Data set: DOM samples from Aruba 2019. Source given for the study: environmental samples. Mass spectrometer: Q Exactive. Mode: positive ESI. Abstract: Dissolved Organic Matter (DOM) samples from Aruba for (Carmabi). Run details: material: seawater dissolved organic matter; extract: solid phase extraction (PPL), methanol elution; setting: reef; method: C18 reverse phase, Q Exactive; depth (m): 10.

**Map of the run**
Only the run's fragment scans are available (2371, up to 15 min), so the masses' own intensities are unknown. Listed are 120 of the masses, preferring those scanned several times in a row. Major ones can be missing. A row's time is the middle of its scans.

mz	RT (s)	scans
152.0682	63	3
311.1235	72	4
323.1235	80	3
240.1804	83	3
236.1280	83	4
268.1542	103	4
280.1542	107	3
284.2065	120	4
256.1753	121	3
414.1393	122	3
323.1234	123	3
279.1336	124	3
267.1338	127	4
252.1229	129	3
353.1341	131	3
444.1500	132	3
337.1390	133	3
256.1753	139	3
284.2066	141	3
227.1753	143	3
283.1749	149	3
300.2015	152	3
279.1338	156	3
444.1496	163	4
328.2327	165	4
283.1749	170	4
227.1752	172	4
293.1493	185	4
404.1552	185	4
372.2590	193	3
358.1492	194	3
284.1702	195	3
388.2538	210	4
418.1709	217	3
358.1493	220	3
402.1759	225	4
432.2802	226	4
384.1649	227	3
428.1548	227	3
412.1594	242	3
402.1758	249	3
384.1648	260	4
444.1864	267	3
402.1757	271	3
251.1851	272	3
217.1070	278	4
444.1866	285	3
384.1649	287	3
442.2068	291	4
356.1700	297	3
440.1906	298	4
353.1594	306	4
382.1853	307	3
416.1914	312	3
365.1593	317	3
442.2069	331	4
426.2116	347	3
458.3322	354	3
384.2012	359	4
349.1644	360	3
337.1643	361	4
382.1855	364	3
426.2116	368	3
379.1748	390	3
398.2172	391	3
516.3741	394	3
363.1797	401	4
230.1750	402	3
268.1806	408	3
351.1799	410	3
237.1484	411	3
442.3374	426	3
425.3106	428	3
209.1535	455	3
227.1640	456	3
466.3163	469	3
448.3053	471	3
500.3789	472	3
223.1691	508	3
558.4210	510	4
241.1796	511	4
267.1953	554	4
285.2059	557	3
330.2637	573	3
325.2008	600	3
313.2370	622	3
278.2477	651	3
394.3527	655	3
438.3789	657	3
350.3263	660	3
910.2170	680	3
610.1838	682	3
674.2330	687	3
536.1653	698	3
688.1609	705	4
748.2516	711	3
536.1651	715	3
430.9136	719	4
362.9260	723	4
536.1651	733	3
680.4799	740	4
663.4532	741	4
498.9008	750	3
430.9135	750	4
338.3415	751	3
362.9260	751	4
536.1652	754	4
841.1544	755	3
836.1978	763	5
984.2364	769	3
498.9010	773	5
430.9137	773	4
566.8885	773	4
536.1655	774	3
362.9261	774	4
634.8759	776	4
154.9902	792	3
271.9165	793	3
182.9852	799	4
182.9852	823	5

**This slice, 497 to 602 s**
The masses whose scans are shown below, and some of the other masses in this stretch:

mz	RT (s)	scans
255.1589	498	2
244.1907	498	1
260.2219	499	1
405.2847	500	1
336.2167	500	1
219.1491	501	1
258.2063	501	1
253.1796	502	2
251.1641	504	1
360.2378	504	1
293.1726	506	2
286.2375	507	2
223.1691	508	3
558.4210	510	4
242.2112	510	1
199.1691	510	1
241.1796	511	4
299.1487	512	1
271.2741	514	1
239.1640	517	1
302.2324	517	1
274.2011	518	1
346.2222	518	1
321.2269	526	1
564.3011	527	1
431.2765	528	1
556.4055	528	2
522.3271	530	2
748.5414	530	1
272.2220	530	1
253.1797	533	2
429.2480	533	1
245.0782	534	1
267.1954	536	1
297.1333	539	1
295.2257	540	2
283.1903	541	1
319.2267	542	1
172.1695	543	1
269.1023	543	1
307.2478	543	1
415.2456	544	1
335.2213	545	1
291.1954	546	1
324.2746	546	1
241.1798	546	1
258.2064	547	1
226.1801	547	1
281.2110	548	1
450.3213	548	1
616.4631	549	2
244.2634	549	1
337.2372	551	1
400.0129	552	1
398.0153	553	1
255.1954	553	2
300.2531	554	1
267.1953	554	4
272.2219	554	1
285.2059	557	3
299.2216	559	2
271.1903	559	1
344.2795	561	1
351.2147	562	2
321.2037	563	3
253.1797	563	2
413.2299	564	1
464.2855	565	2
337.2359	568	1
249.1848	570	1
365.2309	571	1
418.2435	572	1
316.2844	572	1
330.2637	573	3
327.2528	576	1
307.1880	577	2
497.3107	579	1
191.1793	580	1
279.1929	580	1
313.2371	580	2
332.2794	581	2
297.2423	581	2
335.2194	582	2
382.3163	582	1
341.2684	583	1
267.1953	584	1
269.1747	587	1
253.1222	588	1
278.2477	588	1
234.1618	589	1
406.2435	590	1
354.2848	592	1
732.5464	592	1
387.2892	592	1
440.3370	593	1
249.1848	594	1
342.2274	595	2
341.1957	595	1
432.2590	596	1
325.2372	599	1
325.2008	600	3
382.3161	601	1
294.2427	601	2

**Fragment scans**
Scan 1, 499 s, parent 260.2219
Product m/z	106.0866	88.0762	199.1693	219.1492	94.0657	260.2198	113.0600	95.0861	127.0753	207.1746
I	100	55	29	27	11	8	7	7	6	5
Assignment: C14H30NO3+; most likely C14H29NO3 as [M+H]+. No structure assigned. Confidence 0.90. Likely class: Fatty Acyls.
Fragment ions: 88.0762 C4H10NO+ | 94.0657 C6H8N+ | 95.0861 C7H11+ | 106.0866 C4H12NO2+ | 113.0600 C6H9O2+ | 127.0753 C7H11O2+ | 199.1693 C12H23O2+ | 207.1746 C14H23O+ | 260.2198 C14H30NO3+ (precursor)
Chance of each structure for C14H29NO3 [M+H]+: N,N-bis(2-hydroxyethyl)decanamide, CCCCCCCCCC(=O)N(CCO)CCO: 0.43 | other: 0.57

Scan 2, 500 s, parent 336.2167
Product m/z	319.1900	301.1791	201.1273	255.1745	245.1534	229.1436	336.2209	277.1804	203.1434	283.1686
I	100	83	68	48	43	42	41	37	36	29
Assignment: C19H30NO4+; most likely C19H26O4 as [M+NH4]+. No structure assigned. Confidence 0.97.
Fragment ions: 201.1273 C14H17O+ | 203.1434 C14H19O+ | 229.1436 C12H21O4+ | 245.1534 C16H21O2+ | 255.1745 C18H23O+ | 277.1804 C17H25O3+ | 319.1900 C19H27O4+ | 336.2209 C19H30NO4+ (precursor)

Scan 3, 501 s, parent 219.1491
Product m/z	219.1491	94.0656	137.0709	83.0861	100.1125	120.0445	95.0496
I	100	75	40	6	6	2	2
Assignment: Ion formula C13H19N2O+; adduct and structure open. Confidence 1.00. Likely class: Benzene and substituted derivatives.
Fragment ions: 83.0861 C6H11+ | 94.0656 C6H8N+ | 100.1125 C6H14N+ | 137.0709 C7H9N2O+ | 219.1491 C13H19N2O+ (precursor)

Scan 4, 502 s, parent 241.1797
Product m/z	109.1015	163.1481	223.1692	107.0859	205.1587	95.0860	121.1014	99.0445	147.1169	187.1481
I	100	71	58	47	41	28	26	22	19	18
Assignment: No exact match. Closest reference: 7-methylidene-10-oxo-4-propan-2-ylundec-5-enoic acid, C=C(C=CC(CCC(=O)O)C(C)C)CCC(C)=O ([M+H]+ 253.1798), shifted by -12.0000 (-C). (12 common, 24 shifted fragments) That gives C14H24O3 ([M+H]+). Treat the relationship as a lead only.
Fragment ions: 95.0860 C7H11+ | 99.0445 C5H7O2+ | 107.0859 C8H11+ | 109.1015 C8H13+ | 121.1014 C9H13+ | 147.1169 C11H15+ | 163.1481 C12H19+ | 187.1481 C14H19+ | 205.1587 C14H21O+ | 223.1692 C14H23O2+

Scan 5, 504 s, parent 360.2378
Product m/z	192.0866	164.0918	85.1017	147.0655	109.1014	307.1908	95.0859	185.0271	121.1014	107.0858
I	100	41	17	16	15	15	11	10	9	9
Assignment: C18H34NO6+; most likely C18H33NO6 as [M+H]+. No structure assigned. A better scan would help confirm this. Confidence 0.72.
Fragment ions: 85.1017 C6H13+ | 95.0859 C7H11+ | 107.0858 C8H11+ | 109.1014 C8H13+ | 121.1014 C9H13+ | 147.0655 C6H11O4+ | 164.0918 C6H14NO4+ | 192.0866 C7H14NO5+ | 307.1908 C18H27O4+

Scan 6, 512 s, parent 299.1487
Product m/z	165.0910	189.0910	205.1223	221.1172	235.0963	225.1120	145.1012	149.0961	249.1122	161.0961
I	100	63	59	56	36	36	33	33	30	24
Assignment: Ion formula C15H23O6+; adduct and structure open. Confidence 1.00.
Fragment ions: 145.1012 C11H13+ | 149.0961 C10H13O+ | 161.0961 C11H13O+ | 165.0910 C10H13O2+ | 189.0910 C12H13O2+ | 205.1223 C13H17O2+ | 221.1172 C13H17O3+ | 225.1120 C12H17O4+ | 235.0963 C13H15O4+ | 249.1122 C14H17O4+

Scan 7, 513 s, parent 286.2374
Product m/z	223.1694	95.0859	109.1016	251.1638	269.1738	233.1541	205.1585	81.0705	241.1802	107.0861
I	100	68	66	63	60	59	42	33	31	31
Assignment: Best ion formula, uncertain: C16H32NO3+. Confidence 0.78.
Fragment ions: 81.0705 C6H9+ | 95.0859 C7H11+ | 107.0861 C8H11+ | 109.1016 C8H13+ | 205.1585 C14H21O+ | 223.1694 C14H23O2+ | 241.1802 C14H25O3+

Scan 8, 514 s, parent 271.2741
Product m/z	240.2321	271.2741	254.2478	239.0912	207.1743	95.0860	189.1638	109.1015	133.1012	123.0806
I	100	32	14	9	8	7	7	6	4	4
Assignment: C16H35N2O+; most likely C16H34N2O as [M+H]+. No structure assigned. Confidence 0.98.
Fragment ions: 95.0860 C7H11+ | 109.1015 C8H13+ | 240.2321 C15H30NO+ | 254.2478 C16H32NO+ | 271.2741 C16H35N2O+ (precursor)

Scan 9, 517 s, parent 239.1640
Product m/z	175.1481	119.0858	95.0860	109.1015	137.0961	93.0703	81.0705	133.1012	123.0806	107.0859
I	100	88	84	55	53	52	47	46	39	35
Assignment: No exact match. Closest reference: Brassylic acid, O=C(O)CCCCCCCCCCCC(=O)O ([M+H-H2O]+ 227.1642), shifted by +12.0000 (+C). 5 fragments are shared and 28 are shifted. Ion formula C14H23O3+. Treat the relationship as a lead only.
Fragment ions: 81.0705 C6H9+ | 93.0703 C7H9+ | 95.0860 C7H11+ | 107.0859 C8H11+ | 109.1015 C8H13+ | 119.0858 C9H11+ | 123.0806 C8H11O+ | 133.1012 C10H13+ | 137.0961 C9H13O+ | 175.1481 C13H19+

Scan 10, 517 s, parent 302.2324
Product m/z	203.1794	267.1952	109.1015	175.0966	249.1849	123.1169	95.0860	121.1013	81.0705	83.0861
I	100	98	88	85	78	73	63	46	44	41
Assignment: C16H32NO4+; most likely C16H28O4 as [M+NH4]+. No structure assigned. Confidence 0.88.
Fragment ions: 81.0705 C6H9+ | 83.0861 C6H11+ | 95.0860 C7H11+ | 109.1015 C8H13+ | 121.1013 C9H13+ | 123.1169 C9H15+ | 175.0966 C8H15O4+ | 203.1794 C15H23+ | 249.1849 C16H25O2+ | 267.1952 C16H27O3+

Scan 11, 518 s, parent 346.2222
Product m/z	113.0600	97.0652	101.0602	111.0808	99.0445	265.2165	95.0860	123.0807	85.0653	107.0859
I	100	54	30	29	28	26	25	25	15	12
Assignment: Ion formula C17H32NO6+; adduct and structure open. Confidence 0.97.
Fragment ions: 85.0653 C5H9O+ | 95.0860 C7H11+ | 97.0652 C6H9O+ | 99.0445 C5H7O2+ | 101.0602 C5H9O2+ | 107.0859 C8H11+ | 111.0808 C7H11O+ | 113.0600 C6H9O2+ | 123.0807 C8H11O+

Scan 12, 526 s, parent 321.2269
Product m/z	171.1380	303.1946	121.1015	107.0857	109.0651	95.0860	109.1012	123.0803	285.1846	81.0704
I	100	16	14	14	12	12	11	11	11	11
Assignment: C16H33O6+; most likely C16H32O6 as [M+H]+. No structure assigned. Confidence 0.96.
Fragment ions: 81.0704 C6H9+ | 95.0860 C7H11+ | 107.0857 C8H11+ | 109.0651 C7H9O+ | 109.1012 C8H13+ | 121.1015 C9H13+ | 123.0803 C8H11O+ | 171.1380 C10H19O2+
Chance of each structure for C16H32O6 [M+H]+: 2-[2-[2-(2-hydroxyethoxy)ethoxy]ethoxy]ethyl octanoate, CCCCCCCC(=O)OCCOCCOCCOCCO: 0.24 | other: 0.76

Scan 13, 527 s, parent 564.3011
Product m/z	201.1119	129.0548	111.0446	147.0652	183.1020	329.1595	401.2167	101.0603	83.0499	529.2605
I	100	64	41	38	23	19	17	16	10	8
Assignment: C26H46NO12+; most likely C26H42O12 as [M+NH4]+. No structure assigned. Confidence 0.97. Likely class: Carboxylic acids and derivatives.
Fragment ions: 83.0499 C5H7O+ | 101.0603 C5H9O2+ | 111.0446 C6H7O2+ | 129.0548 C6H9O3+ | 147.0652 C6H11O4+ | 183.1020 C10H15O3+ | 201.1119 C10H17O4+ | 329.1595 C16H25O7+ | 401.2167 C20H33O8+
Chance of each structure for C26H42O12 [M+NH4]+: O=C(O)CCCCC(=O)OCCCCOC(=O)CCCCC(=O)OCCCCOC(=O)CCCCC(=O)O (in silico): 0.18 | other: 0.82

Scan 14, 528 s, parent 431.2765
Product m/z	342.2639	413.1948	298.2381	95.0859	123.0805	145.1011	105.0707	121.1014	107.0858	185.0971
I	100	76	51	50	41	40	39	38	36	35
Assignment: Fragments with one fitting formula: 145.1011 C11H13+, 123.0805 C8H11O+, 121.1014 C9H13+, 107.0858 C8H11+, 95.0859 C7H11+.

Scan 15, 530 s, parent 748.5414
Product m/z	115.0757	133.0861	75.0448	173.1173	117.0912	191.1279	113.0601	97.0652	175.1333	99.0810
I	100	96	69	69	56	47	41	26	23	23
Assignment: C36H78NO14+; most likely C36H74O14 as [M+NH4]+. No structure assigned. Confidence 0.80.
Fragment ions: 75.0448 C3H7O2+ | 97.0652 C6H9O+ | 99.0810 C6H11O+ | 113.0601 C6H9O2+ | 115.0757 C6H11O2+ | 117.0912 C6H13O2+ | 133.0861 C6H13O3+ | 173.1173 C9H17O3+ | 175.1333 C9H19O3+ | 191.1279 C9H19O4+

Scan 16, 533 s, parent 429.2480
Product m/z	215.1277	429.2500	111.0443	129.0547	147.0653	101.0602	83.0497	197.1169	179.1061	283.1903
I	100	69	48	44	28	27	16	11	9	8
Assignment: Ion formula C22H37O8+; adduct and structure open. Confidence 0.99.
Fragment ions: 83.0497 C5H7O+ | 101.0602 C5H9O2+ | 111.0443 C6H7O2+ | 129.0547 C6H9O3+ | 147.0653 C6H11O4+ | 179.1061 C11H15O2+ | 197.1169 C11H17O3+ | 215.1277 C11H19O4+ | 283.1903 C16H27O4+ | 429.2500 C22H37O8+ (precursor)

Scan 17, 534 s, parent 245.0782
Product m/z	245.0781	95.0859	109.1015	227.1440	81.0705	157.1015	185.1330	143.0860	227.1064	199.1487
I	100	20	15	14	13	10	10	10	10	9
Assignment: C12H14NaO4+; most likely C12H14O4 as [M+Na]+. No structure assigned. Confidence 0.90.
Fragment ions: 81.0705 C6H9+ | 95.0859 C7H11+ | 109.1015 C8H13+ | 143.0860 C11H11+ | 245.0781 C12H14NaO4+ (precursor)

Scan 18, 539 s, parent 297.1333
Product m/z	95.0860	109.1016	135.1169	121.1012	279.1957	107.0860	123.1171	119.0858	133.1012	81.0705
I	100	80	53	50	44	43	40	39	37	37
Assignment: C15H21O6+; most likely C15H20O6 as [M+H]+. No structure assigned. Confidence 0.91.
Fragment ions: 81.0705 C6H9+ | 95.0860 C7H11+ | 107.0860 C8H11+ | 109.1016 C8H13+ | 119.0858 C9H11+ | 121.1012 C9H13+ | 123.1171 C9H15+ | 133.1012 C10H13+ | 135.1169 C10H15+

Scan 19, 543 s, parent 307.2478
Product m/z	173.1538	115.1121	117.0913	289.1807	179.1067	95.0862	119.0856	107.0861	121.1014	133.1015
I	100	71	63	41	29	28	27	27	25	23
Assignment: C16H35O5+; most likely C16H34O5 as [M+H]+. No structure assigned. Confidence 0.97. Likely class: Organooxygen compounds.
Fragment ions: 95.0862 C7H11+ | 107.0861 C8H11+ | 115.1121 C7H15O+ | 117.0913 C6H13O2+ | 119.0856 C9H11+ | 121.1014 C9H13+ | 133.1015 C10H13+ | 173.1538 C10H21O2+
Chance of each structure for C16H34O5 [M+H]+: CCCCOCC(C)OCC(C)OCC(C)OCC(C)O: 0.09 | 2-[2-[2-(2-butoxypropoxy)propoxy]propoxy]propan-1-ol, CCCCOC(C)COC(C)COC(C)COC(C)CO: 0.03 | other: 0.88

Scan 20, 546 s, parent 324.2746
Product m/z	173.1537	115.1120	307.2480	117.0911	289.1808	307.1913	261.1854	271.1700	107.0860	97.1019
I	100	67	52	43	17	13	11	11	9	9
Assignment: Elutes with scan 19, and the two masses fit one molecule, C16H34O5, as [M+H]+ there and [M+NH4]+ here. The ion is then C16H38NO5+.
Fragment ions: 97.1019 C7H13+ | 107.0860 C8H11+ | 115.1120 C7H15O+ | 117.0911 C6H13O2+ | 173.1537 C10H21O2+ | 307.2480 C16H35O5+
Chance of each structure for C16H34O5 [M+NH4]+: CCCCOCC(C)OCC(C)OCC(C)OCC(C)O: 0.45 | 3-[3-[3-(3-butoxypropoxy)propoxy]propoxy]propan-1-ol, CCCCOCCCOCCCOCCCOCCCO: 0.16 | 2-[2-[2-(2-butoxypropoxy)propoxy]propoxy]propan-1-ol, CCCCOC(C)COC(C)COC(C)COC(C)CO: 0.04 | other: 0.35

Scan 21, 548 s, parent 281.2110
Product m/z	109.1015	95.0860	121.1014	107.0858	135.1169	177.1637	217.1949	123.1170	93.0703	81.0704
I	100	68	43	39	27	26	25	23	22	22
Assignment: Ion formula C17H29O3+; adduct and structure open. Confidence 0.99.
Fragment ions: 81.0704 C6H9+ | 93.0703 C7H9+ | 95.0860 C7H11+ | 107.0858 C8H11+ | 109.1015 C8H13+ | 121.1014 C9H13+ | 123.1170 C9H15+ | 135.1169 C10H15+ | 177.1637 C13H21+ | 217.1949 C16H25+

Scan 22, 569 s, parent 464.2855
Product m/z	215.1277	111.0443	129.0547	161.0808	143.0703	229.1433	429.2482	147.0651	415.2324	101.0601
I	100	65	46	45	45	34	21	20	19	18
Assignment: C22H42NO9+; most likely C22H38O9 as [M+NH4]+. No structure assigned. Confidence 0.99.
Fragment ions: 101.0601 C5H9O2+ | 111.0443 C6H7O2+ | 129.0547 C6H9O3+ | 143.0703 C7H11O3+ | 147.0651 C6H11O4+ | 161.0808 C7H13O4+ | 215.1277 C11H19O4+ | 229.1433 C12H21O4+ | 415.2324 C21H35O8+ | 429.2482 C22H37O8+

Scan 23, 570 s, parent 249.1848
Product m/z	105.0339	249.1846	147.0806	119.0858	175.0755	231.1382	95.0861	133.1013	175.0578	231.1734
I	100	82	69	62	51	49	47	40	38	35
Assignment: Ion formula C16H25O2+; adduct and structure open. Confidence 1.00.
Fragment ions: 95.0861 C7H11+ | 105.0339 C7H5O+ | 119.0858 C9H11+ | 133.1013 C10H13+ | 147.0806 C10H11O+ | 249.1846 C16H25O2+ (precursor)

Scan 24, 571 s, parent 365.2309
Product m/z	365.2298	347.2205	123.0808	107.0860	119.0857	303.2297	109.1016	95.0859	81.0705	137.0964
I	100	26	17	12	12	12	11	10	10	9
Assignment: Neutral losses: H2O to 347.2205. Fragments with one fitting formula: 137.0964 C9H13O+, 123.0808 C8H11O+, 119.0857 C9H11+, 109.1016 C8H13+, 107.0860 C8H11+, 95.0859 C7H11+. Formula candidates: C20H30N4NaO+ 0.08.

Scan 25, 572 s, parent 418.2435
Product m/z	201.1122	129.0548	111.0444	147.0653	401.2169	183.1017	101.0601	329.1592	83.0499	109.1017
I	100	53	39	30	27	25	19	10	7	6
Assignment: Ion formula C20H36NO8+; adduct and structure open. Confidence 1.00.
Fragment ions: 83.0499 C5H7O+ | 101.0601 C5H9O2+ | 109.1017 C8H13+ | 111.0444 C6H7O2+ | 129.0548 C6H9O3+ | 147.0653 C6H11O4+ | 183.1017 C10H15O3+ | 201.1122 C10H17O4+ | 329.1592 C16H25O7+ | 401.2169 C20H33O8+

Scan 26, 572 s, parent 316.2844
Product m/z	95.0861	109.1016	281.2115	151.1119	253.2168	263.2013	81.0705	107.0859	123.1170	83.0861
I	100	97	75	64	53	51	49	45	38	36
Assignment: C18H38NO3+; most likely C18H34O3 as [M+NH4]+. No structure assigned. Confidence 0.92.
Fragment ions: 81.0705 C6H9+ | 83.0861 C6H11+ | 95.0861 C7H11+ | 107.0859 C8H11+ | 109.1016 C8H13+ | 123.1170 C9H15+ | 151.1119 C10H15O+ | 253.2168 C16H29O2+

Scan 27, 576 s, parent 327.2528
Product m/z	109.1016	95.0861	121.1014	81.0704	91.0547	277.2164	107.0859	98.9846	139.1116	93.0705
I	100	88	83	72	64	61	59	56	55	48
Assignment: C19H35O4+; most likely C19H34O4 as [M+H]+. No structure assigned. Confidence 0.72.
Fragment ions: 81.0704 C6H9+ | 91.0547 C7H7+ | 93.0705 C7H9+ | 95.0861 C7H11+ | 107.0859 C8H11+ | 109.1016 C8H13+ | 121.1014 C9H13+ | 139.1116 C9H15O+ | 277.2164 C18H29O2+

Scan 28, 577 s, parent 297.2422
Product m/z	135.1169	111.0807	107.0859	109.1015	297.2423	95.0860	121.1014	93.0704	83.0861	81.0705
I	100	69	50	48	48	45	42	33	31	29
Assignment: Ion formula C18H33O3+; adduct and structure open. Confidence 1.00.
Fragment ions: 81.0705 C6H9+ | 83.0861 C6H11+ | 93.0704 C7H9+ | 95.0860 C7H11+ | 107.0859 C8H11+ | 109.1015 C8H13+ | 111.0807 C7H11O+ | 121.1014 C9H13+ | 135.1169 C10H15+ | 297.2423 C18H33O3+ (precursor)

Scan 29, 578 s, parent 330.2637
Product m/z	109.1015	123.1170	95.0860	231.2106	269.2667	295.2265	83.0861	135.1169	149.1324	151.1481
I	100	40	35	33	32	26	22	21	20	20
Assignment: C18H36NO4+; most likely C18H32O4 as [M+NH4]+. No structure assigned. Confidence 0.98.
Fragment ions: 83.0861 C6H11+ | 95.0860 C7H11+ | 109.1015 C8H13+ | 123.1170 C9H15+ | 135.1169 C10H15+ | 149.1324 C11H17+ | 151.1481 C11H19+ | 231.2106 C17H27+ | 295.2265 C18H31O3+

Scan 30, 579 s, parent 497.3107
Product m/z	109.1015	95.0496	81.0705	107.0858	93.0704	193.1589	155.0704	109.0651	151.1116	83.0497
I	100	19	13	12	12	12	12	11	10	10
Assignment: C27H45O8+; most likely C27H44O8 as [M+H]+. No structure assigned. Confidence 0.85.
Fragment ions: 81.0705 C6H9+ | 83.0497 C5H7O+ | 93.0704 C7H9+ | 95.0496 C6H7O+ | 107.0858 C8H11+ | 109.0651 C7H9O+ | 109.1015 C8H13+ | 151.1116 C10H15O+ | 155.0704 C8H11O3+ | 193.1589 C13H21O+

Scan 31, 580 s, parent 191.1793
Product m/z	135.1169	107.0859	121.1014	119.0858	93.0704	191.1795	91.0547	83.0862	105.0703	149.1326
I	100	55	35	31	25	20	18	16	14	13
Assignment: Ion formula C14H23+; adduct and structure open. Possibly formed in the source. Confidence 1.00.
Fragment ions: 83.0862 C6H11+ | 91.0547 C7H7+ | 93.0704 C7H9+ | 105.0703 C8H9+ | 107.0859 C8H11+ | 119.0858 C9H11+ | 121.1014 C9H13+ | 135.1169 C10H15+ | 149.1326 C11H17+ | 191.1795 C14H23+ (precursor)

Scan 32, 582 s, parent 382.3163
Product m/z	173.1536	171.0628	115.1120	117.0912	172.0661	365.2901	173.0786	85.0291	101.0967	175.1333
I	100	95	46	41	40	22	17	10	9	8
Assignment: C19H44NO6+; most likely C19H40O6 as [M+NH4]+. No structure assigned. Confidence 0.96. Likely class: Organooxygen compounds.
Fragment ions: 85.0291 C4H5O2+ | 101.0967 C6H13O+ | 115.1120 C7H15O+ | 117.0912 C6H13O2+ | 173.1536 C10H21O2+ | 175.1333 C9H19O3+ | 365.2901 C19H41O6+

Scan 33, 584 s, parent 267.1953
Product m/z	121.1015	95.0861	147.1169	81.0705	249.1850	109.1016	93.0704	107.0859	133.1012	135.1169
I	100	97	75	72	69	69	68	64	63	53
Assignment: Ion formula C16H27O3+; adduct and structure open. Confidence 1.00.
Fragment ions: 81.0705 C6H9+ | 93.0704 C7H9+ | 95.0861 C7H11+ | 107.0859 C8H11+ | 109.1016 C8H13+ | 121.1015 C9H13+ | 133.1012 C10H13+ | 135.1169 C10H15+ | 147.1169 C11H15+ | 249.1850 C16H25O2+

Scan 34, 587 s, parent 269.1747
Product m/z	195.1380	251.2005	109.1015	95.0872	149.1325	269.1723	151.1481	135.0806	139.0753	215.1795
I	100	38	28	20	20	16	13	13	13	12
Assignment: Ion formula C15H25O4+; adduct and structure open. Confidence 0.99.
Fragment ions: 109.1015 C8H13+ | 135.0806 C9H11O+ | 139.0753 C8H11O2+ | 149.1325 C11H17+ | 151.1481 C11H19+ | 195.1380 C12H19O2+ | 269.1723 C15H25O4+ (precursor)

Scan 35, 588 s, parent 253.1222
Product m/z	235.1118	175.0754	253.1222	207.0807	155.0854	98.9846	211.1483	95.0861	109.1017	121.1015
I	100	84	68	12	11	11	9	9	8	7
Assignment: C17H17O2+; most likely C17H16O2 as [M+H]+. No structure assigned. Confidence 0.93.
Fragment ions: 95.0861 C7H11+ | 121.1015 C9H13+ | 155.0854 C12H11+ | 175.0754 C11H11O2+ | 207.0807 C15H11O+ | 235.1118 C17H15O+ | 253.1222 C17H17O2+ (precursor)

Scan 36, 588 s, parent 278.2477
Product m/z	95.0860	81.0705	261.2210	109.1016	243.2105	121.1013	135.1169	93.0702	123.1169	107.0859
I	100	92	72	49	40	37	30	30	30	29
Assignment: Ion formula C18H32NO+; adduct and structure open. Confidence 0.96.
Fragment ions: 81.0705 C6H9+ | 93.0702 C7H9+ | 95.0860 C7H11+ | 107.0859 C8H11+ | 109.1016 C8H13+ | 121.1013 C9H13+ | 123.1169 C9H15+ | 135.1169 C10H15+ | 243.2105 C18H27+ | 261.2210 C18H29O+

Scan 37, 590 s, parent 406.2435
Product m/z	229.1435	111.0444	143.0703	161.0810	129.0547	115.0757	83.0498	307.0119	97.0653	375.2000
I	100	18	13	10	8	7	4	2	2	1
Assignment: C19H36NO8+; most likely C19H32O8 as [M+NH4]+. No structure assigned. Confidence 0.99.
Fragment ions: 111.0444 C6H7O2+ | 115.0757 C6H11O2+ | 129.0547 C6H9O3+ | 143.0703 C7H11O3+ | 161.0810 C7H13O4+ | 229.1435 C12H21O4+
Chance of each structure for C19H32O8 [M+NH4]+: COC(=O)CCCCC(=O)OCC(C)(C)COC(=O)CCCCC(=O)OC (in silico): 0.12 | other: 0.88

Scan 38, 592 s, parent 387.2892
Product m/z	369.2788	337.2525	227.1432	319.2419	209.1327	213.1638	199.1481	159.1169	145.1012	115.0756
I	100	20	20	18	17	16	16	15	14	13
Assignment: Ion formula C25H39O3+; adduct and structure open. Confidence 1.00. Likely class: Steroids and steroid derivatives.
Fragment ions: 115.0756 C6H11O2+ | 145.1012 C11H13+ | 159.1169 C12H15+ | 199.1481 C15H19+ | 209.1327 C16H17+ | 213.1638 C16H21+ | 227.1432 C16H19O+ | 319.2419 C24H31+ | 337.2525 C24H33O+ | 369.2788 C25H37O2+

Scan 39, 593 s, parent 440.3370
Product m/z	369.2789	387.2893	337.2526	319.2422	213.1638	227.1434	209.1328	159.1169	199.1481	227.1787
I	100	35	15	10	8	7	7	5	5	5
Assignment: Formula C25H42O5, ion [M+NH4]+. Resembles Cholic Acid, Methyl Ester (COC(=O)CCC(C)C1CCC2C3C(O)CC4CC(O)CCC4(C)C3CC(O)C12C) but not peak for peak; possibly an isomer. Class: Steroids and steroid derivatives.
Fragment ions: 159.1169 C12H15+ | 199.1481 C15H19+ | 209.1328 C16H17+ | 213.1638 C16H21+ | 337.2526 C24H33O+ | 369.2789 C25H37O2+ | 387.2893 C25H39O3+

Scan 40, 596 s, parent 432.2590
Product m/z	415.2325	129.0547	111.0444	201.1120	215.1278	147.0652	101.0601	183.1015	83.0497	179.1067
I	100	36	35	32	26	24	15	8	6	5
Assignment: C21H38NO8+; most likely C21H34O8 as [M+NH4]+. No structure assigned. Confidence 0.98.
Fragment ions: 83.0497 C5H7O+ | 101.0601 C5H9O2+ | 111.0444 C6H7O2+ | 129.0547 C6H9O3+ | 147.0652 C6H11O4+ | 179.1067 C11H15O2+ | 183.1015 C10H15O3+ | 201.1120 C10H17O4+ | 215.1278 C11H19O4+ | 415.2325 C21H35O8+

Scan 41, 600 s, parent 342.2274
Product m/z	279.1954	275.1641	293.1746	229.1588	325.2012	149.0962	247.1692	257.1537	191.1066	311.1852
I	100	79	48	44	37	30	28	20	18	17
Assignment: Ion formula C18H32NO5+; adduct and structure open. Confidence 1.00.
Fragment ions: 149.0962 C10H13O+ | 229.1588 C16H21O+ | 247.1692 C16H23O2+ | 257.1537 C17H21O2+ | 275.1641 C17H23O3+ | 279.1954 C17H27O3+ | 293.1746 C17H25O4+ | 311.1852 C17H27O5+ | 325.2012 C18H29O5+

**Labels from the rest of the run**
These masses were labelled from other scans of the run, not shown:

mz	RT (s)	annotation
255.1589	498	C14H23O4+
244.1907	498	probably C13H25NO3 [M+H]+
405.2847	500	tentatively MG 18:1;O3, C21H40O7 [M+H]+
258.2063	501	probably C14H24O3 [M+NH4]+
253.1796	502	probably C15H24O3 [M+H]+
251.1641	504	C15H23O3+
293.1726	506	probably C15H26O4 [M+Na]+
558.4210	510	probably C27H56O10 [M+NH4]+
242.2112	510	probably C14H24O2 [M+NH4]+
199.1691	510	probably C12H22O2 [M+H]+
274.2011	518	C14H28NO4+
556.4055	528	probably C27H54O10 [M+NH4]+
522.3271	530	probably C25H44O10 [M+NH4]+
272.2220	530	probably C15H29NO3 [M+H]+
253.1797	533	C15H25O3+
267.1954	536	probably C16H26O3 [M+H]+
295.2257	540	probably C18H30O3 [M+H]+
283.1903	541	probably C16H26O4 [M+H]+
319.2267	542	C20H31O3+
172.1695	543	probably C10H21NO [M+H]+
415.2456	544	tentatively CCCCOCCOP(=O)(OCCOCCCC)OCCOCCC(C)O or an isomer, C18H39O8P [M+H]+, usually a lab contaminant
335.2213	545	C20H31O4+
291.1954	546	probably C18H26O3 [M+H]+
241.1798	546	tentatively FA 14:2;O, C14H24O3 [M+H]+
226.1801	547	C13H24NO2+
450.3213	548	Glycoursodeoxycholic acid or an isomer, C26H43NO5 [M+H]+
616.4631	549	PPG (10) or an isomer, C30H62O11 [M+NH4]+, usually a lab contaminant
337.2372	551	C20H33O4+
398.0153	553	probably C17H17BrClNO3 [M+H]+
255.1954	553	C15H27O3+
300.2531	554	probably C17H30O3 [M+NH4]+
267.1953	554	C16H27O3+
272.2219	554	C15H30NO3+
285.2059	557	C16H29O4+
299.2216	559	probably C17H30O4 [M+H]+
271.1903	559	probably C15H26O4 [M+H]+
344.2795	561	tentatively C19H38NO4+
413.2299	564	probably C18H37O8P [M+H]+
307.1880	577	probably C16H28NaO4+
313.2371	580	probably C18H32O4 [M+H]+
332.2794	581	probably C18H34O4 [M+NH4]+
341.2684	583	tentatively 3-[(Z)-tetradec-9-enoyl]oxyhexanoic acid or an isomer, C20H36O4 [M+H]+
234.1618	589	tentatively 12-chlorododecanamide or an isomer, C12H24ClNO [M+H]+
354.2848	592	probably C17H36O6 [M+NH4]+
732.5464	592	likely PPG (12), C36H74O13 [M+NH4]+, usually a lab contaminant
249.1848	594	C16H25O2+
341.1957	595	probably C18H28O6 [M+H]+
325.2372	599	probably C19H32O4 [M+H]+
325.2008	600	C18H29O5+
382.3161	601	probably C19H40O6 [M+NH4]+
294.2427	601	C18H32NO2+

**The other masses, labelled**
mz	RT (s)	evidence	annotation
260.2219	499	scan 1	probably C14H29NO3 [M+H]+
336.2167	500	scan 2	probably C19H26O4 [M+NH4]+
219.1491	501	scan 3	C13H19N2O+
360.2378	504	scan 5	probably C18H33NO6 [M+H]+
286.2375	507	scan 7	tentatively C16H32NO3+
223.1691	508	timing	probably [M+H-H2O]+ of the molecule that gives 241.1796 (C14H24O3)
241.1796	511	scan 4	probably C14H24O3 [M+H]+
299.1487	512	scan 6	C15H23O6+
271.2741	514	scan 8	probably C16H34N2O [M+H]+
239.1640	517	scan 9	C14H23O3+
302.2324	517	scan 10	probably C16H28O4 [M+NH4]+
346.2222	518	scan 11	C17H32NO6+
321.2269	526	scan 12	probably C16H32O6 [M+H]+
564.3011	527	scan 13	probably C26H42O12 [M+NH4]+
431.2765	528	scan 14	unknown
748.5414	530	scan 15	probably C36H74O14 [M+NH4]+
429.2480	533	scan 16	C22H37O8+
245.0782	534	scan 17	probably C12H14O4 [M+Na]+
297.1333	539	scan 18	probably C15H20O6 [M+H]+
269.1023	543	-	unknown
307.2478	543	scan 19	probably C16H34O5 [M+H]+
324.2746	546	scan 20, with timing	probably [M+NH4]+ of the molecule that gives 307.2478 (C16H34O5)
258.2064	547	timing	probably [M+NH4]+ of the molecule that gives 241.1798 (tentatively FA 14:2;O)
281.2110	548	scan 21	C17H29O3+
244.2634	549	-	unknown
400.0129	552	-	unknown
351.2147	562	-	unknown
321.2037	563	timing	probably [M+Na]+ of the molecule that gives 299.2216 (C17H30O4)
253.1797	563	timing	probably [M+H-H2O]+ of the molecule that gives 271.1903 (C15H26O4)
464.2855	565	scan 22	probably C22H38O9 [M+NH4]+
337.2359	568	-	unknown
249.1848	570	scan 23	C16H25O2+
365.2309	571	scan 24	unknown
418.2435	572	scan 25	C20H36NO8+
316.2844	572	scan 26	probably C18H34O3 [M+NH4]+
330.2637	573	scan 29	probably C18H32O4 [M+NH4]+
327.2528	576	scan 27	probably C19H34O4 [M+H]+
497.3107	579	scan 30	probably C27H44O8 [M+H]+
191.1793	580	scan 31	C14H23+
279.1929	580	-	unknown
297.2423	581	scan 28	C18H33O3+
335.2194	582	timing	probably [M+Na]+ of the molecule that gives 313.2371 (C18H32O4)
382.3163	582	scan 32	probably C19H40O6 [M+NH4]+
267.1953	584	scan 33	C16H27O3+
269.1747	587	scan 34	C15H25O4+
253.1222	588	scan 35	probably C17H16O2 [M+H]+
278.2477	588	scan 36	C18H32NO+
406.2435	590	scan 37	probably C19H32O8 [M+NH4]+
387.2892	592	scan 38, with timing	probably [M+H-2H2O]+ of the molecule that gives 440.3370 (tentatively Cholic Acid, Methyl Ester or an isomer)
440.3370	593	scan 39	tentatively Cholic Acid, Methyl Ester or an isomer, C25H42O5 [M+NH4]+
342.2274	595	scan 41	C18H32NO5+
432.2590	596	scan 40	probably C21H34O8 [M+NH4]+

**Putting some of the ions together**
- At 511 s, 2 masses probably come from one molecule, C14H24O3: 241.1796 [M+H]+ and 223.1691 [M+H-H2O]+.
- At 543 s, 2 masses probably come from one molecule, C16H34O5: 307.2478 [M+H]+ and 324.2746 [M+NH4]+.
- At 546 s, 2 masses probably come from one molecule, tentatively FA 14:2;O (C14H24O3): 241.1798 [M+H]+ and 258.2064 [M+NH4]+.
- At 559 s, 2 masses probably come from one molecule, C17H30O4: 299.2216 [M+H]+ and 321.2037 [M+Na]+.
- At 559 s, 2 masses probably come from one molecule, C15H26O4: 271.1903 [M+H]+ and 253.1797 [M+H-H2O]+.
- At 580 s, 2 masses probably come from one molecule, C18H32O4: 313.2371 [M+H]+ and 335.2194 [M+Na]+.
- At 593 s, 2 masses probably come from one molecule, tentatively Cholic Acid, Methyl Ester or an isomer (C25H42O5): 440.3370 [M+NH4]+ and 387.2892 [M+H-2H2O]+.